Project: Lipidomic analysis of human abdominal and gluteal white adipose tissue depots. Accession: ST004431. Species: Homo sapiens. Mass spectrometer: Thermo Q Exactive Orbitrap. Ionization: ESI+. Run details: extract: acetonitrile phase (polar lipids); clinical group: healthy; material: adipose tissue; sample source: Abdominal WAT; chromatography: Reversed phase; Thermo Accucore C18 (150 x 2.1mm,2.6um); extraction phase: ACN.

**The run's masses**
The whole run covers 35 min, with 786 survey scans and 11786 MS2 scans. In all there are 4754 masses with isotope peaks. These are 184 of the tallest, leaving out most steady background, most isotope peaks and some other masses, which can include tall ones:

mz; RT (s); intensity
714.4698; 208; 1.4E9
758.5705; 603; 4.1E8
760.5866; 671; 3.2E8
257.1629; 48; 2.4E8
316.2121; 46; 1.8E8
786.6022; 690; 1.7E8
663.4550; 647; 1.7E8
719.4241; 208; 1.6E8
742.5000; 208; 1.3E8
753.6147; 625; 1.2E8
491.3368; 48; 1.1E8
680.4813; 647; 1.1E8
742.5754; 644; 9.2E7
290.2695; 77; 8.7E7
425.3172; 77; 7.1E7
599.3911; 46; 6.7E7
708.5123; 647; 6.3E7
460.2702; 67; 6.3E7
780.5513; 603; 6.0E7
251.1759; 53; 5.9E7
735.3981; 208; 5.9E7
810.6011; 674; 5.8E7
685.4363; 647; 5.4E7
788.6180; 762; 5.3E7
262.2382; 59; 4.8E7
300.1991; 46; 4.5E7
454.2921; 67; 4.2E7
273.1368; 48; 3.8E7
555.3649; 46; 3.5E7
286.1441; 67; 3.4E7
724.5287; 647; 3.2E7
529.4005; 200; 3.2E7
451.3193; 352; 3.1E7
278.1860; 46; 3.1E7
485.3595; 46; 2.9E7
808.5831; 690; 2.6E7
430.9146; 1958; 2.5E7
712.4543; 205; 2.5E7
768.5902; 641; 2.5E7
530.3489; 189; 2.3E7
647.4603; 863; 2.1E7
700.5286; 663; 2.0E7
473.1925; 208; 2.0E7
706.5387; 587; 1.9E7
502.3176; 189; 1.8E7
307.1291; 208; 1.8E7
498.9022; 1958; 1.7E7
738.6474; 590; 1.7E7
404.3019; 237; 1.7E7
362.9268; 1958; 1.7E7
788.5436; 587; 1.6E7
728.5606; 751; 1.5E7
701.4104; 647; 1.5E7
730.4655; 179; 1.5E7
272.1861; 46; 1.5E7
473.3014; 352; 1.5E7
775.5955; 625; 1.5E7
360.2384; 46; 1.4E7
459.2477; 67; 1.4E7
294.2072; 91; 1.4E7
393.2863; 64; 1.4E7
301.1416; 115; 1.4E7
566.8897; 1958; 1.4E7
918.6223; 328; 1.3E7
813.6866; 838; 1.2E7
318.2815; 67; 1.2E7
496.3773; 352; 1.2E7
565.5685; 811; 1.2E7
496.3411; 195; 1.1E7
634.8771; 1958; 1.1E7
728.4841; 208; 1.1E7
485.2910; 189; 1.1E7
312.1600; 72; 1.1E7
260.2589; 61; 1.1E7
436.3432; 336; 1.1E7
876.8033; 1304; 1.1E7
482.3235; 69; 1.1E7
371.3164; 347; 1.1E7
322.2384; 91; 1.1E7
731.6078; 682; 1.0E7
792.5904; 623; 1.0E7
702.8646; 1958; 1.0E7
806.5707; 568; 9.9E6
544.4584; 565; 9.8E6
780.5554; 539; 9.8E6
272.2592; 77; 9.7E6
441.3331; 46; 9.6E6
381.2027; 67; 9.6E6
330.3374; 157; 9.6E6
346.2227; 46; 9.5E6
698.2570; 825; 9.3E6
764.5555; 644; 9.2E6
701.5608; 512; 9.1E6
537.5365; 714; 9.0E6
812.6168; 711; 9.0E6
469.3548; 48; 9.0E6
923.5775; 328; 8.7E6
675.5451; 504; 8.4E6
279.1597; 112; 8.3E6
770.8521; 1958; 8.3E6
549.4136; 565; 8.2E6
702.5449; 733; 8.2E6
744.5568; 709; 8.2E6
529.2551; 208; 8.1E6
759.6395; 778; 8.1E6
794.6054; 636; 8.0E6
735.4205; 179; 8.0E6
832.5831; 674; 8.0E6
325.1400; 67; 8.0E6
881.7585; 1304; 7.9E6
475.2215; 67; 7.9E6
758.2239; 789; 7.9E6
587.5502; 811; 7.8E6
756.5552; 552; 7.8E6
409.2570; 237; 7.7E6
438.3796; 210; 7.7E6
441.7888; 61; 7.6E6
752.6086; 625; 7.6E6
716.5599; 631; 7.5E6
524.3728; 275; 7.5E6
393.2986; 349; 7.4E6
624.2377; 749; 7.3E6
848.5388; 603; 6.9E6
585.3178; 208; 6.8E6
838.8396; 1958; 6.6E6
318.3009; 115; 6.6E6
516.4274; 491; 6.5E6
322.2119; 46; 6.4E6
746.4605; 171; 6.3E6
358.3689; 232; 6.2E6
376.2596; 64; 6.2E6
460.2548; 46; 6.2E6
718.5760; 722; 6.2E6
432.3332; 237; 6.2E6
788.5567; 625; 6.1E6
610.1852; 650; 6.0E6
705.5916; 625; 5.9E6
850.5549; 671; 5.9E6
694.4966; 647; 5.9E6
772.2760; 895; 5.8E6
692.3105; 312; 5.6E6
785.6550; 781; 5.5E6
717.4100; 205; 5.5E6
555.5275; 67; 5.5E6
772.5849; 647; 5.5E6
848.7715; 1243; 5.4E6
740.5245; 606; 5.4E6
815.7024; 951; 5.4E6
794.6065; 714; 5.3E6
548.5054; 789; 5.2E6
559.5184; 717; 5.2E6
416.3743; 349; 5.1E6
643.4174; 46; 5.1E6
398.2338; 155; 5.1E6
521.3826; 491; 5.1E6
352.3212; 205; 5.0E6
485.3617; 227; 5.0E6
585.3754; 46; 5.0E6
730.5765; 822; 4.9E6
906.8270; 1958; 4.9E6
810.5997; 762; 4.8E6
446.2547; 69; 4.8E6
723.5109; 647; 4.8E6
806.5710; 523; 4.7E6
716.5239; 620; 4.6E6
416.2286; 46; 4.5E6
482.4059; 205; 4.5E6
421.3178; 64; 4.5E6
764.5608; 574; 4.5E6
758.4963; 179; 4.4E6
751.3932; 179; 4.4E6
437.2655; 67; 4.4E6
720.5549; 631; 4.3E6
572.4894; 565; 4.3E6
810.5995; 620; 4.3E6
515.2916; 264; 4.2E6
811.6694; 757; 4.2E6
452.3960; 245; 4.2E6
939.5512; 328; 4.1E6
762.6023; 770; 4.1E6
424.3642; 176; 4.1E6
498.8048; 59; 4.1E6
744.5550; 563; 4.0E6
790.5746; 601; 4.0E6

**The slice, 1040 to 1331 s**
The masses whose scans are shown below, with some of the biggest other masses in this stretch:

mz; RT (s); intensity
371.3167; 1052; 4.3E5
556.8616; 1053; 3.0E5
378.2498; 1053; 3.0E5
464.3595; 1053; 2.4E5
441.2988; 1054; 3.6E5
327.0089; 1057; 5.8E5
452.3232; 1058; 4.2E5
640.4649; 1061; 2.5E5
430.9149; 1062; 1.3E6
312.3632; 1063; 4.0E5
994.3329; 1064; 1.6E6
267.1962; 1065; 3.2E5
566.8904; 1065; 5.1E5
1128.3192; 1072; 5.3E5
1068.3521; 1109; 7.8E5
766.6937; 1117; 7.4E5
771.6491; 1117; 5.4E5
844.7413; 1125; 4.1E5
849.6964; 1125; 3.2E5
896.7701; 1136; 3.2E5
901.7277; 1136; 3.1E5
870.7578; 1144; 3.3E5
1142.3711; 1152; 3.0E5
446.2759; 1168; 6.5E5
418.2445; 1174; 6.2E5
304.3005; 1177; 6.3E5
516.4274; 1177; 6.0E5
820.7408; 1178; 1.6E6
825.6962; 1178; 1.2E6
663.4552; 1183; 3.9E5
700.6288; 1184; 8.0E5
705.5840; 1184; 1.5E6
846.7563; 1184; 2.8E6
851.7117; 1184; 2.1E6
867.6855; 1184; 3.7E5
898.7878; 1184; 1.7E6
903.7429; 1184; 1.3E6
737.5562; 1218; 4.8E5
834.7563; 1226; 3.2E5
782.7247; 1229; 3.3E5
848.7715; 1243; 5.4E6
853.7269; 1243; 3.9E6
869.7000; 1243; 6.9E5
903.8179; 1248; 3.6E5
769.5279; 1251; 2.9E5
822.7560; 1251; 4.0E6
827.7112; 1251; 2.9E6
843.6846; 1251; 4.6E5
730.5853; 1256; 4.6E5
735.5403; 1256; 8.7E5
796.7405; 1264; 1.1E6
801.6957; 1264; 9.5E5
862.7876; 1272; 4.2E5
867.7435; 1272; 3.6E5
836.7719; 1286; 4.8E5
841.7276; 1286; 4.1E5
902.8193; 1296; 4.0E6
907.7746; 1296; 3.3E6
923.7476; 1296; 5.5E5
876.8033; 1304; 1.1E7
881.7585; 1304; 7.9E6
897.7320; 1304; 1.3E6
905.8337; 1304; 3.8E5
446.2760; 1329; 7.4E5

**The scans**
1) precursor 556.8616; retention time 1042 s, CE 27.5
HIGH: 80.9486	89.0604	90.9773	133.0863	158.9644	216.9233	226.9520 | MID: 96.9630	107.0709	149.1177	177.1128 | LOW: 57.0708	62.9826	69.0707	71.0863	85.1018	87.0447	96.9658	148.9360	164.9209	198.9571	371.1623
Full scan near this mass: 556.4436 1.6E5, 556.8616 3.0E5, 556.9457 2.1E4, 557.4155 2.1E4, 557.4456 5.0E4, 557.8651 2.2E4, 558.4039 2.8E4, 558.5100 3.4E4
Likely inorganic or metal-containing ion.

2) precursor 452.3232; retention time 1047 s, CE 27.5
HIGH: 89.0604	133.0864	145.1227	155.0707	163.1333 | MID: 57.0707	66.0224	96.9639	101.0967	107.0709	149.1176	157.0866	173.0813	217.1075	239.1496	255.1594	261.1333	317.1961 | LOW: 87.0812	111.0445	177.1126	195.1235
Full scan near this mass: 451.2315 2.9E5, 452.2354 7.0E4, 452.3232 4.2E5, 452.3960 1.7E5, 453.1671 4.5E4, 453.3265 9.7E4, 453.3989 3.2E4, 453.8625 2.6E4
Likely Bis[2-(2-butoxyethoxy)ethyl] hexandioate, CCCCOCCOCCOC(=O)CCCCC(=O)OCCOCCOCCCC (C22H42O8, [M+NH4]+).
Candidates for C22H42O8 [M+NH4]+, with the chance of each:
  0.72 Bis[2-(2-butoxyethoxy)ethyl] hexandioate, CCCCOCCOCCOC(=O)CCCCC(=O)OCCOCCOCCCC
  0.28 other
Assigned peaks:
  57.0707: C4H9+ (piece *CCCC)
  87.0812: C5H11O+ (piece *COCCCC)
  89.0604: C4H9O2+
  101.0967: C6H13O+ (piece *CCOCCCC)
  107.0709: C4H11O3+
  111.0445: C6H7O2+
  133.0864: C6H13O3+
  145.1227: C8H17O2+ (piece *CCOCCOCCCC)
  149.1176: C7H17O3+
  155.0707: C8H11O3+
  157.0866: C8H13O3+
  163.1333: C8H19O3+ (piece *OCCOCCOCCCC)
  173.0813: C8H13O4+
  177.1126: C8H17O4+
  195.1235: C8H19O5+
  217.1075: C10H17O5+
  239.1496: C10H23O6+

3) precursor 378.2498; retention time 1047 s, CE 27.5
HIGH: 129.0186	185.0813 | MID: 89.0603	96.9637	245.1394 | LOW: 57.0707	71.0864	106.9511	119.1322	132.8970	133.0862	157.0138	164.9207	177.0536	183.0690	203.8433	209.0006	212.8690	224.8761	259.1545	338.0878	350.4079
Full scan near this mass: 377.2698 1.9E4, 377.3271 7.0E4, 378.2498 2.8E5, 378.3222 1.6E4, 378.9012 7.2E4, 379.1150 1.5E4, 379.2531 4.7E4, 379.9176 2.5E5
Likely Tributyl citrate, CCCCOC(=O)CC(O)(CC(=O)OCCCC)C(=O)OCCCC (C18H32O7, [M+NH4]+). Likely class: Carboxylic acids and derivatives.
Candidates for C18H32O7 [M+NH4]+, with the chance of each:
  0.71 Tributyl citrate, CCCCOC(=O)CC(O)(CC(=O)OCCCC)C(=O)OCCCC
  0.05 tris(2-methylpropyl) 2-hydroxypropane-1,2,3-tricarboxylate, CC(C)COC(=O)CC(O)(CC(=O)OCC(C)C)C(=O)OCC(C)C
  0.03 dibutyl 2-(1-butylperoxyethenyl)-2-hydroxybutanedioate, C=C(OOCCCC)C(O)(CC(=O)OCCCC)C(=O)OCCCC
  0.21 other
Assigned peaks:
  57.0707: C4H9+ (piece *CCCC)
  71.0864: C5H11+
  89.0603: C4H9O2+
  129.0186: C5H5O4+
  133.0862: C6H13O3+
  157.0138: C6H5O5+
  185.0813: C9H13O4+
  245.1394: C12H21O5+ (piece *C(O)(CC(=O)OCCCC)C(=O)OCCCC)
  259.1545: C13H23O5+

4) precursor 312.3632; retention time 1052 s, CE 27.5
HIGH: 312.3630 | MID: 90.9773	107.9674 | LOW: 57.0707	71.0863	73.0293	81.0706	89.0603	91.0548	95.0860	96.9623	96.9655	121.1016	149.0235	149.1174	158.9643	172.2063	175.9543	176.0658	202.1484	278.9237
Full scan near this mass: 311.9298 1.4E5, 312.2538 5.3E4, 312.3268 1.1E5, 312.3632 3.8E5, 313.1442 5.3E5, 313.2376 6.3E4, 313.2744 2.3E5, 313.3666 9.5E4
Fragments with one fitting formula: 172.2063 C11H26N+, 95.0860 C7H11+, 91.0548 C7H7+, 89.0603 C4H9O2+. Commonly read as 91.0548 (benzyl or tropylium), though other structures fit. The spectrum may be mixed.

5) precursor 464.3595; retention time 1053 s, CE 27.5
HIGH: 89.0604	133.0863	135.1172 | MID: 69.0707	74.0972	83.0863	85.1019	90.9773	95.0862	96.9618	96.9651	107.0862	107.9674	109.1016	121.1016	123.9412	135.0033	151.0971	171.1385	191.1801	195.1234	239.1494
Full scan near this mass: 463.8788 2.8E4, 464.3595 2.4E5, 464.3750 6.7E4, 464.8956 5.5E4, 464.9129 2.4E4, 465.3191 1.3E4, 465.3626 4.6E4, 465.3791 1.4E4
Best ion formula, uncertain: C24H50NO7+. This spectrum alone may not be enough to confirm it.
Candidates for C24H46O7 [M+NH4]+, with the chance of each:
  0.48 Tetraethylene glycol di(2-ethylhexanoate), CCCCC(CC)C(=O)OCCOCCOCCOCCOC(=O)C(CC)CCCC
  0.03 2-[2-[2-(2-octanoyloxyethoxy)ethoxy]ethoxy]ethyl octanoate, CCCCCCCC(=O)OCCOCCOCCOCCOC(=O)CCCCCCC
  0.49 other
Assigned peaks:
  69.0707: C5H9+
  83.0863: C6H11+
  85.1019: C6H13+
  95.0862: C7H11+
  107.0862: C8H11+
  109.1016: C8H13+
  121.1016: C9H13+
  135.1172: C10H15+
  151.0971: C6H15O4+
  171.1385: C10H19O2+
  191.1801: C14H23+
  195.1234: C8H19O5+
  239.1494: C10H23O6+

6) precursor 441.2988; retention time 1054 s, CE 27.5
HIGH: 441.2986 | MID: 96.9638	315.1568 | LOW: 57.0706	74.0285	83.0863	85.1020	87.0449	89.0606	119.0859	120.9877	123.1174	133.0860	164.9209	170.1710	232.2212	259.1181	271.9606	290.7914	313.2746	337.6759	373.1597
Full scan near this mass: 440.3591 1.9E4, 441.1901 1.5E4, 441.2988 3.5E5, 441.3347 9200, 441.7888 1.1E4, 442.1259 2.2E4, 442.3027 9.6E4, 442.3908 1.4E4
Ion formula C26H42NaO4+; adduct and structure open. This scan alone may not settle the call.

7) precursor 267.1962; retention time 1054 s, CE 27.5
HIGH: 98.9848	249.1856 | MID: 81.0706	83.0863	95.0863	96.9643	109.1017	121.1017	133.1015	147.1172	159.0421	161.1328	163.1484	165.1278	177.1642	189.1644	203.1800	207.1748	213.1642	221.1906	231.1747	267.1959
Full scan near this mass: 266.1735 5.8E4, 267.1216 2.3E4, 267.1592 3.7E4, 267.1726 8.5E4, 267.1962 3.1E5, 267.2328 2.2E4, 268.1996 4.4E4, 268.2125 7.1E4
Ion formula C16H27O3+; adduct and structure open.
Assigned peaks:
  81.0706: C6H9+
  83.0863: C6H11+
  95.0863: C7H11+
  109.1017: C8H13+
  121.1017: C9H13+
  133.1015: C10H13+
  147.1172: C11H15+
  161.1328: C12H17+
  163.1484: C12H19+
  165.1278: C11H17O+
  177.1642: C13H21+
  189.1644: C14H21+
  203.1800: C15H23+
  207.1748: C14H23O+
  213.1642: C16H21+
  221.1906: C15H25O+
  231.1747: C16H23O+
  249.1856: C16H25O2+
  267.1959: precursor

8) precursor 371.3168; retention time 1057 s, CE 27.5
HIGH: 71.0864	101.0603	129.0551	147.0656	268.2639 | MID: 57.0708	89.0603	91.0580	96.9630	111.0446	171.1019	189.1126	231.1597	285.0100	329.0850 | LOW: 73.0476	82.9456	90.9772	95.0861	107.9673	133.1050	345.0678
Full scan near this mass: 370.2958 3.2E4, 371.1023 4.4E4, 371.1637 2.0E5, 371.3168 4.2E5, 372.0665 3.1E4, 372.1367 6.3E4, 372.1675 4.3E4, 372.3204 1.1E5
[M+H]+ of C22H42O4; best candidate, uncertain: Di(2-ethylhexyl) adipate, CCCCC(CC)COC(=O)CCCCC(=O)OCC(CC)CCCC. Likely class: Fatty Acyls.
Candidates for C22H42O4 [M+H]+, with the chance of each:
  0.68 Di(2-ethylhexyl) adipate, CCCCC(CC)COC(=O)CCCCC(=O)OCC(CC)CCCC
  0.08 Dioctyl adipate, CCCCCCCCOC(=O)CCCCC(=O)OCCCCCCCC
  0.24 other
Assigned peaks:
  57.0708: C4H9+
  71.0864: C5H11+
  95.0861: C7H11+
  101.0603: C5H9O2+
  111.0446: C6H7O2+
  129.0551: C6H9O3+
  147.0656: C6H11O4+
  171.1019: C9H15O3+
  189.1126: C9H17O4+
  231.1597: C12H23O4+

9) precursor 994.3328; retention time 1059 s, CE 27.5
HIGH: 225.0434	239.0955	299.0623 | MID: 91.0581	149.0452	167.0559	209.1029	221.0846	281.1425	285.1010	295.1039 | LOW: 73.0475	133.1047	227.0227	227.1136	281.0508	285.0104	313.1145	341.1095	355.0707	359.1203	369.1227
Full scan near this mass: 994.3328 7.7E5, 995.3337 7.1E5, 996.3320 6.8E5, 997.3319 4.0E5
Likely siloxane background ion.

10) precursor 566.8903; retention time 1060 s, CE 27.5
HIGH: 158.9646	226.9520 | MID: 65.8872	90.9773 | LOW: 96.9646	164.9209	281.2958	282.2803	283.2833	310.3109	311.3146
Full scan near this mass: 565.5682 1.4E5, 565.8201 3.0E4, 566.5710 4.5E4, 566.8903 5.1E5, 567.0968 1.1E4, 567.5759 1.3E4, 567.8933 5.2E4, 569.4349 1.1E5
Likely salt cluster ion.

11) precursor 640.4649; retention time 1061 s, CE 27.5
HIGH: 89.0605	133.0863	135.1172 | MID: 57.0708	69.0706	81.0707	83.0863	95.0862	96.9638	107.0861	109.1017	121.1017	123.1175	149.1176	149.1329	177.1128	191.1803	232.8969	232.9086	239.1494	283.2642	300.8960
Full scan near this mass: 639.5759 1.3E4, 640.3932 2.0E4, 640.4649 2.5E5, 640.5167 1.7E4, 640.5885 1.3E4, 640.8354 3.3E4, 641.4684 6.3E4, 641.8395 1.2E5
Best ion formula, uncertain: C32H66NO11+. This spectrum alone may not be enough to confirm it.
Assigned peaks:
  57.0708: C4H9+
  69.0706: C5H9+
  81.0707: C6H9+
  83.0863: C6H11+
  89.0605: C4H9O2+
  95.0862: C7H11+
  107.0861: C8H11+
  109.1017: C8H13+
  121.1017: C9H13+
  123.1175: C9H15+
  133.0863: C6H13O3+
  135.1172: C10H15+
  149.1176: C7H17O3+
  149.1329: C11H17+
  177.1128: C8H17O4+
  191.1803: C14H23+
  239.1494: C10H23O6+
  283.2642: C18H35O2+

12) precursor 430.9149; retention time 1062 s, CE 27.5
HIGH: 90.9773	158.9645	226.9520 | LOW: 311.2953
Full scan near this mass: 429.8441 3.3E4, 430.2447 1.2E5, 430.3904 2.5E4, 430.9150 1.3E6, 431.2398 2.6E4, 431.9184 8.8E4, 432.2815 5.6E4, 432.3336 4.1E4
Likely salt cluster ion.

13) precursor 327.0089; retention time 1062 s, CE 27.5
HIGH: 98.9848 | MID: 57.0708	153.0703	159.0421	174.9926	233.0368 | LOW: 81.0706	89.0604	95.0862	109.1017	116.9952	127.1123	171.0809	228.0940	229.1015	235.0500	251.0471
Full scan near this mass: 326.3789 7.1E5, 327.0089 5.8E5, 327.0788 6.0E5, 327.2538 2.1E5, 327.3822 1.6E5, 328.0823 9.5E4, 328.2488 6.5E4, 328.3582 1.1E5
Best ion formula, uncertain: C9H19Cl3O4P+. The spectrum may be mixed.

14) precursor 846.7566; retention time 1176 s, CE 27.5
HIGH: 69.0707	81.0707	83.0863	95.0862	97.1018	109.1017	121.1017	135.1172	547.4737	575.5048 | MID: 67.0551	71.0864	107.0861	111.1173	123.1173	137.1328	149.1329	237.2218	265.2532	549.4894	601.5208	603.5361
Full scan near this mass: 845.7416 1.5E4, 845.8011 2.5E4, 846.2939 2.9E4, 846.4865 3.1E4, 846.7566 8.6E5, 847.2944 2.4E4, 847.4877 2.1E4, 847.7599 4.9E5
Lipid: TG 50:3 (C53H96O6, [M+NH4]+).
Assigned peaks:
  67.0551: C5H7+
  69.0707: C5H9+
  71.0864: C5H11+
  81.0707: C6H9+
  83.0863: C6H11+
  95.0862: C7H11+
  97.1018: C7H13+
  107.0861: C8H11+
  109.1017: C8H13+
  111.1173: C8H15+
  121.1017: C9H13+
  123.1173: C9H15+
  135.1172: C10H15+
  137.1328: C10H17+
  149.1329: C11H17+
  237.2218: C16H29O+
  265.2532: C18H33O+
  547.4737: C35H63O4+
  549.4894: C35H65O4+
  575.5048: C37H67O4+
  601.5208: C39H69O4+
  603.5361: C39H71O4+

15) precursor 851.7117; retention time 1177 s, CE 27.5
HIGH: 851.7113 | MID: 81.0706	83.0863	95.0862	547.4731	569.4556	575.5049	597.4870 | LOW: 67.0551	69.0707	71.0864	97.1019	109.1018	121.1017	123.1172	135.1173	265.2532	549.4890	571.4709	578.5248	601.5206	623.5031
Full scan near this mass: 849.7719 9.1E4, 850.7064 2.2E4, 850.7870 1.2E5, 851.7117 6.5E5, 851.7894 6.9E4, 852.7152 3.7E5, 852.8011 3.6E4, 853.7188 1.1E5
Appears at about the same time as scan 14, and together they fit one molecule, C53H96O6, as [M+NH4]+ there and [M+Na]+ here. The ion is then C53H96NaO6+.
Assigned peaks:
  67.0551: C5H7+
  69.0707: C5H9+
  71.0864: C5H11+
  81.0706: C6H9+
  83.0863: C6H11+
  95.0862: C7H11+
  97.1019: C7H13+
  109.1018: C8H13+
  121.1017: C9H13+
  123.1172: C9H15+
  135.1173: C10H15+
  265.2532: C18H33O+
  547.4731: C35H63O4+
  549.4890: C35H65O4+
  569.4556: C35H62NaO4+
  571.4709: C35H64NaO4+
  575.5049: C37H67O4+
  597.4870: C37H66NaO4+
  601.5206: C39H69O4+
  623.5031: C39H68NaO4+
  851.7113: precursor

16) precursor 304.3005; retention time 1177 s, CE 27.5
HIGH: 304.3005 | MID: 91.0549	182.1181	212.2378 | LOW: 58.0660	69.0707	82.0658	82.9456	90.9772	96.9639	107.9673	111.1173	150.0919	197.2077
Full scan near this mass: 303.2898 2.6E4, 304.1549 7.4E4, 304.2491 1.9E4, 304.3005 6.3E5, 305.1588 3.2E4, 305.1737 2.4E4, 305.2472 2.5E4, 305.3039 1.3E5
[M]+ of C21H38N: Benzododecinium, CCCCCCCCCCCC[N+](C)(C)Cc1ccccc1, or an isomer much like it. Likely class: Benzene and substituted derivatives.
Assigned peaks:
  58.0660: C3H8N+
  91.0549: C7H7+
  111.1173: C8H15+
  212.2378: C14H30N+
  304.3005: precursor

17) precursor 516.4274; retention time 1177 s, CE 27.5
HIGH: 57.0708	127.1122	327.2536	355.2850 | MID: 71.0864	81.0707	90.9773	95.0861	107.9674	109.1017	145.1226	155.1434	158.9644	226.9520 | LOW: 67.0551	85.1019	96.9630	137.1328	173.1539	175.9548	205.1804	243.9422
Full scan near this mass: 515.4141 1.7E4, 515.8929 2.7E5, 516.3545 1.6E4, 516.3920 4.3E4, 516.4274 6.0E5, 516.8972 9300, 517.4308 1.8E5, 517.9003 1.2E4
Likely formula C29H54O6 ([M+NH4]+, ion C29H58NO6+). Likely class: Glycerolipids.
Assigned peaks:
  57.0708: C4H9+
  67.0551: C5H7+
  71.0864: C5H11+
  81.0707: C6H9+
  85.1019: C6H13+
  95.0861: C7H11+
  109.1017: C8H13+
  127.1122: C8H15O+
  137.1328: C10H17+
  145.1226: C8H17O2+
  155.1434: C10H19O+
  173.1539: C10H21O2+
  205.1804: C11H25O3+
  327.2536: C19H35O4+
  355.2850: C21H39O4+

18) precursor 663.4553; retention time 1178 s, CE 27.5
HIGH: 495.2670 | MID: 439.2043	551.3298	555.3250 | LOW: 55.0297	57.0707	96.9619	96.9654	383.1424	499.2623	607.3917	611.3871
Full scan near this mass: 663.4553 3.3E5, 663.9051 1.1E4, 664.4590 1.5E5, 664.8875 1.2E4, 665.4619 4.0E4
Neutral formula C42H63O4P ([M+H]+); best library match Tris(2,4-di-tert-butylphenyl)phosphate, SMILES CC(C)(C)c1ccc(OP(=O)(Oc2ccc(C(C)(C)C)cc2C(C)(C)C)Oc2ccc(C(C)(C)C)cc2C(C)(C)C)c(C(C)(C)C)c1. Belongs to Organic phosphoric acids and derivatives.
Assigned peaks:
  383.1424: C22H24O4P+
  439.2043: C26H32O4P+
  495.2670: C30H40O4P+
  551.3298: C34H48O4P+
  607.3917: C38H56O4P+

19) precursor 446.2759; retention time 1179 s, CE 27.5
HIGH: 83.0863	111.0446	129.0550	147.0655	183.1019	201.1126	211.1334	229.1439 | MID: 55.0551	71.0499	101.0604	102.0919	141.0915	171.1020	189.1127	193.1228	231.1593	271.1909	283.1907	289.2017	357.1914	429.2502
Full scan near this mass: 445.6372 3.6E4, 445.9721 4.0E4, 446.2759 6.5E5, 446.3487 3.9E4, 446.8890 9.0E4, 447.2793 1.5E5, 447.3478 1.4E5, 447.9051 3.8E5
Ion formula C22H40NO8+; adduct and structure open.
Assigned peaks:
  55.0551: C4H7+
  71.0499: C4H7O+
  83.0863: C6H11+
  101.0604: C5H9O2+
  111.0446: C6H7O2+
  129.0550: C6H9O3+
  141.0915: C8H13O2+
  147.0655: C6H11O4+
  171.1020: C9H15O3+
  183.1019: C10H15O3+
  189.1127: C9H17O4+
  193.1228: C12H17O2+
  201.1126: C10H17O4+
  211.1334: C12H19O3+
  229.1439: C12H21O4+
  231.1593: C12H23O4+
  271.1909: C15H27O4+
  283.1907: C16H27O4+
  289.2017: C15H29O5+
  357.1914: C18H29O7+
  429.2502: C22H37O8+

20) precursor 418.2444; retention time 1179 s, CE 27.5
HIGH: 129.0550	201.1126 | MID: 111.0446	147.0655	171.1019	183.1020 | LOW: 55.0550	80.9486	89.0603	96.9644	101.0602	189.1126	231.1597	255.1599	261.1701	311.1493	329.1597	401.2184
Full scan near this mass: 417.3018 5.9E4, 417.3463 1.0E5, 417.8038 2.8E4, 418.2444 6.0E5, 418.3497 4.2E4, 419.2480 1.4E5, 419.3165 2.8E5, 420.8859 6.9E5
Ion formula C20H36NO8+; adduct and structure open.
Assigned peaks:
  55.0550: C4H7+
  101.0602: C5H9O2+
  111.0446: C6H7O2+
  129.0550: C6H9O3+
  147.0655: C6H11O4+
  171.1019: C9H15O3+
  183.1020: C10H15O3+
  189.1126: C9H17O4+
  201.1126: C10H17O4+
  255.1599: C14H23O4+
  261.1701: C13H25O5+
  329.1597: C16H25O7+
  401.2184: C20H33O8+

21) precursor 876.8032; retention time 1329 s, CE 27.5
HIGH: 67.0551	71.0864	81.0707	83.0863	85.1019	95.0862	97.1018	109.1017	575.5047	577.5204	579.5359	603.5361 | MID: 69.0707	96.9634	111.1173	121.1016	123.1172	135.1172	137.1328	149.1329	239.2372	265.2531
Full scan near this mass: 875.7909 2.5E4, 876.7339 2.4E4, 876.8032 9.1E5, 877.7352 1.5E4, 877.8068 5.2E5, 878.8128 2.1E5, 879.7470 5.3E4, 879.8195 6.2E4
[M+NH4]+ of TG 52:2, C55H102O6 (rule-based lipid annotation).
Assigned peaks:
  67.0551: C5H7+
  69.0707: C5H9+
  71.0864: C5H11+
  81.0707: C6H9+
  83.0863: C6H11+
  85.1019: C6H13+
  95.0862: C7H11+
  97.1018: C7H13+
  109.1017: C8H13+
  111.1173: C8H15+
  121.1016: C9H13+
  123.1172: C9H15+
  135.1172: C10H15+
  137.1328: C10H17+
  149.1329: C11H17+
  239.2372: C16H31O+
  265.2531: C18H33O+
  575.5047: C37H67O4+
  577.5204: C37H69O4+
  579.5359: C37H71O4+
  603.5361: C39H71O4+

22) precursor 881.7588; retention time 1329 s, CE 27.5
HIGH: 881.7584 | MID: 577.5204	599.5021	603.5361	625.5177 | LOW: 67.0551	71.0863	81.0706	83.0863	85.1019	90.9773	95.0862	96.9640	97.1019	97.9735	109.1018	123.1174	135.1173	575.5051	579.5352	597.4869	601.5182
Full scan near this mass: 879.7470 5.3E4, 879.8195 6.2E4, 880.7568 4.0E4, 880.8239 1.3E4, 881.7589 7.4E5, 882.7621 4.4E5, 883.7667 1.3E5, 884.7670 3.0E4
Comes out with scan 21, and together they fit one molecule, C55H102O6, as [M+NH4]+ there and [M+Na]+ here. The ion is then C55H102NaO6+.
Assigned peaks:
  67.0551: C5H7+
  71.0863: C5H11+
  81.0706: C6H9+
  83.0863: C6H11+
  85.1019: C6H13+
  95.0862: C7H11+
  97.1019: C7H13+
  109.1018: C8H13+
  123.1174: C9H15+
  135.1173: C10H15+
  575.5051: C37H67O4+
  577.5204: C37H69O4+
  597.4869: C37H66NaO4+
  599.5021: C37H68NaO4+
  601.5182: C37H70NaO4+
  603.5361: C39H71O4+
  625.5177: C39H70NaO4+
  881.7584: precursor

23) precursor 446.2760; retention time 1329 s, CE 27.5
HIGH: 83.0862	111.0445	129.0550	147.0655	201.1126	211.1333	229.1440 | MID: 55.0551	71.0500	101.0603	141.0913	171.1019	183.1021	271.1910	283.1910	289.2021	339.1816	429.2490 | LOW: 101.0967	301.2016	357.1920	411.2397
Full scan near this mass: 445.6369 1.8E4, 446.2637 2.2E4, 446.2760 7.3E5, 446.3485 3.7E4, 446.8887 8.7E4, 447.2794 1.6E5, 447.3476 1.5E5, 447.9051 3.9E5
Likely formula C22H36O8 ([M+NH4]+, ion C22H40NO8+).
Candidates for C22H36O8 [M+NH4]+, with the chance of each:
  0.09 O=C1CCCCC(=O)OCCCCOC(=O)CCCCC(=O)OCCCCCCO1 (in silico)
  0.04 CC1(C)COC(=O)CCCCC(=O)OCC(C)(C)COC(=O)CCCCC(=O)OC1
  0.03 O=C1CCCCCCC(=O)OCCCCOC(=O)CCCCC(=O)OCCCCO1 (in silico)
  0.84 other
Assigned peaks:
  55.0551: C4H7+
  71.0500: C4H7O+
  83.0862: C6H11+
  101.0603: C5H9O2+
  101.0967: C6H13O+
  111.0445: C6H7O2+
  129.0550: C6H9O3+
  141.0913: C8H13O2+
  147.0655: C6H11O4+
  171.1019: C9H15O3+
  183.1021: C10H15O3+
  201.1126: C10H17O4+
  211.1333: C12H19O3+
  229.1440: C12H21O4+
  271.1910: C15H27O4+
  283.1910: C16H27O4+
  289.2021: C15H29O5+
  301.2016: C16H29O5+
  357.1920: C18H29O7+
  411.2397: C22H35O7+
  429.2490: C22H37O8+

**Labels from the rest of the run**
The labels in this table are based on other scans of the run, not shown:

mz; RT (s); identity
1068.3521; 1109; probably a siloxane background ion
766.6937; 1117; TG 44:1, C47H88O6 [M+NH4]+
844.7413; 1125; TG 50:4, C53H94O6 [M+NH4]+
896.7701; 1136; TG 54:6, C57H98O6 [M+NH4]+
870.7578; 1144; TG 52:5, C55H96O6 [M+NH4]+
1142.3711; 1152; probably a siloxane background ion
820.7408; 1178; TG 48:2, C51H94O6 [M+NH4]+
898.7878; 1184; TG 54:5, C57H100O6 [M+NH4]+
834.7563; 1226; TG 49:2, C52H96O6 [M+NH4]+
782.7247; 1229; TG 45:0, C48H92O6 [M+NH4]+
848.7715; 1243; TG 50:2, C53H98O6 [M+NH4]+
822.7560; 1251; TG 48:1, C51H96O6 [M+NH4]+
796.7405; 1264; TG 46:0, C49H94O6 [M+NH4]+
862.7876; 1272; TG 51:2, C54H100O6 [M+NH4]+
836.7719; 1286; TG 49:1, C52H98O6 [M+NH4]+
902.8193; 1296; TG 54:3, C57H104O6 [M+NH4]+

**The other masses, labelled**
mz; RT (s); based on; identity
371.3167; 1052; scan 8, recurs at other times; tentatively Di(2-ethylhexyl) adipate, C22H42O4 [M+H]+, usually a lab contaminant (perhaps background, or a peak's tail)
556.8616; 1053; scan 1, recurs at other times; probably an inorganic or metal-containing ion (perhaps background, or a peak's tail)
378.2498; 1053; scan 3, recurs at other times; likely Tributyl citrate, C18H32O7 [M+NH4]+, usually a lab contaminant (perhaps background, or a peak's tail)
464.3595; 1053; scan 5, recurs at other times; tentatively C24H50NO7+ (perhaps background, or a peak's tail)
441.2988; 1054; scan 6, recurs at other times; probably C26H42NaO4+ (perhaps background, or a peak's tail)
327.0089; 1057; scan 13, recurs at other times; tentatively C9H19Cl3O4P+ (the spectrum may be mixed) (perhaps background, or a peak's tail)
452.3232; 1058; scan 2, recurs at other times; likely Bis[2-(2-butoxyethoxy)ethyl] hexandioate, C22H42O8 [M+NH4]+, usually a lab contaminant (perhaps background, or a peak's tail)
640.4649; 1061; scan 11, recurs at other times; tentatively C32H66NO11+ (perhaps background, or a peak's tail)
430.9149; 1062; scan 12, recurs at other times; probably a salt cluster ion (perhaps background, or a peak's tail)
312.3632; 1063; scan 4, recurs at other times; not assigned (perhaps background, or a peak's tail)
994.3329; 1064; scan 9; probably a siloxane background ion
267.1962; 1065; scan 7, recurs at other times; C16H27O3+ (perhaps background, or a peak's tail)
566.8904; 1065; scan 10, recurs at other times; probably a salt cluster ion (perhaps background, or a peak's tail)
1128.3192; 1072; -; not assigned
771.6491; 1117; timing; probably [M+Na]+ of the molecule that gives 766.6937 (TG 44:1)
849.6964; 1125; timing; probably [M+Na]+ of the molecule that gives 844.7413 (TG 50:4)
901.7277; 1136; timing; probably [M+Na]+ of the molecule that gives 896.7701 (TG 54:6)
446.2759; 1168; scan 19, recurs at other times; C22H40NO8+ (perhaps background, or a peak's tail)
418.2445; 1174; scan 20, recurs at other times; C20H36NO8+ (perhaps background, or a peak's tail)
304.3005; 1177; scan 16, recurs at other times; Benzododecinium or an isomer, C21H38N [M]+, usually a lab contaminant (perhaps background, or a peak's tail)
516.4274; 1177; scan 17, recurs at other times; probably C29H54O6 [M+NH4]+ (perhaps background, or a peak's tail)
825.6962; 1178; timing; probably [M+Na]+ of the molecule that gives 820.7408 (TG 48:2)
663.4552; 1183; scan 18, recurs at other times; putatively Tris(2,4-di-tert-butylphenyl)phosphate, C42H63O4P [M+H]+, usually a lab contaminant (perhaps background, or a peak's tail)
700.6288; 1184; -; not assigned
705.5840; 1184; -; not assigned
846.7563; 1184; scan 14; TG 50:3, C53H96O6 [M+NH4]+
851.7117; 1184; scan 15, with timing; probably [M+Na]+ of the molecule that gives 846.7563 (TG 50:3)
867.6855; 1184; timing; probably [M+K]+ of the molecule that gives 846.7563 (TG 50:3)
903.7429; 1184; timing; probably [M+Na]+ of the molecule that gives 898.7878 (TG 54:5)
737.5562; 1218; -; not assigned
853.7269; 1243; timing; probably [M+Na]+ of the molecule that gives 848.7715 (TG 50:2)
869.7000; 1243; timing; probably [M+K]+ of the molecule that gives 848.7715 (TG 50:2)
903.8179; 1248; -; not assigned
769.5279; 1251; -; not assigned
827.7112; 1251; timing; probably [M+Na]+ of the molecule that gives 822.7560 (TG 48:1)
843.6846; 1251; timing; probably [M+K]+ of the molecule that gives 822.7560 (TG 48:1)
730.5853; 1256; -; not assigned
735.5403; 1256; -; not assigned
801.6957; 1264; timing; probably [M+Na]+ of the molecule that gives 796.7405 (TG 46:0)
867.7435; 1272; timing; probably [M+Na]+ of the molecule that gives 862.7876 (TG 51:2)
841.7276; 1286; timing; probably [M+Na]+ of the molecule that gives 836.7719 (TG 49:1)
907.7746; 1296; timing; probably [M+Na]+ of the molecule that gives 902.8193 (TG 54:3)
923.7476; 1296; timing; probably [M+K]+ of the molecule that gives 902.8193 (TG 54:3)
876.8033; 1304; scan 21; TG 52:2, C55H102O6 [M+NH4]+
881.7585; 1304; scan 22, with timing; probably [M+Na]+ of the molecule that gives 876.8033 (TG 52:2)
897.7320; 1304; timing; probably [M+K]+ of the molecule that gives 876.8033 (TG 52:2)
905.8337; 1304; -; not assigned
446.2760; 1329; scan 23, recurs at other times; probably C22H36O8 [M+NH4]+ (perhaps background, or a peak's tail)

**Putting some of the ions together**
- At 1117 s, 2 masses probably come from one molecule, TG 44:1 (C47H88O6): 766.6937 [M+NH4]+ and 771.6491 [M+Na]+.
- At 1125 s, 2 masses probably come from one molecule, TG 50:4 (C53H94O6): 844.7413 [M+NH4]+ and 849.6964 [M+Na]+.
- At 1136 s, 2 masses probably come from one molecule, TG 54:6 (C57H98O6): 896.7701 [M+NH4]+ and 901.7277 [M+Na]+.
- At 1178 s, 2 masses probably come from one molecule, TG 48:2 (C51H94O6): 820.7408 [M+NH4]+ and 825.6962 [M+Na]+.
- At 1184 s, 3 masses probably come from one molecule, TG 50:3 (C53H96O6): 846.7563 [M+NH4]+, 851.7117 [M+Na]+ and 867.6855 [M+K]+.
- At 1184 s, 2 masses probably come from one molecule, TG 54:5 (C57H100O6): 898.7878 [M+NH4]+ and 903.7429 [M+Na]+.
- At 1243 s, 3 masses probably come from one molecule, TG 50:2 (C53H98O6): 848.7715 [M+NH4]+, 853.7269 [M+Na]+ and 869.7000 [M+K]+.
- At 1251 s, 3 masses probably come from one molecule, TG 48:1 (C51H96O6): 822.7560 [M+NH4]+, 827.7112 [M+Na]+ and 843.6846 [M+K]+.
- At 1264 s, 2 masses probably come from one molecule, TG 46:0 (C49H94O6): 796.7405 [M+NH4]+ and 801.6957 [M+Na]+.
- At 1272 s, 2 masses probably come from one molecule, TG 51:2 (C54H100O6): 862.7876 [M+NH4]+ and 867.7435 [M+Na]+.
- At 1286 s, 2 masses probably come from one molecule, TG 49:1 (C52H98O6): 836.7719 [M+NH4]+ and 841.7276 [M+Na]+.
- At 1296 s, 3 masses probably come from one molecule, TG 54:3 (C57H104O6): 902.8193 [M+NH4]+, 907.7746 [M+Na]+ and 923.7476 [M+K]+.
- At 1304 s, 3 masses probably come from one molecule, TG 52:2 (C55H102O6): 876.8033 [M+NH4]+, 881.7585 [M+Na]+ and 897.7320 [M+K]+.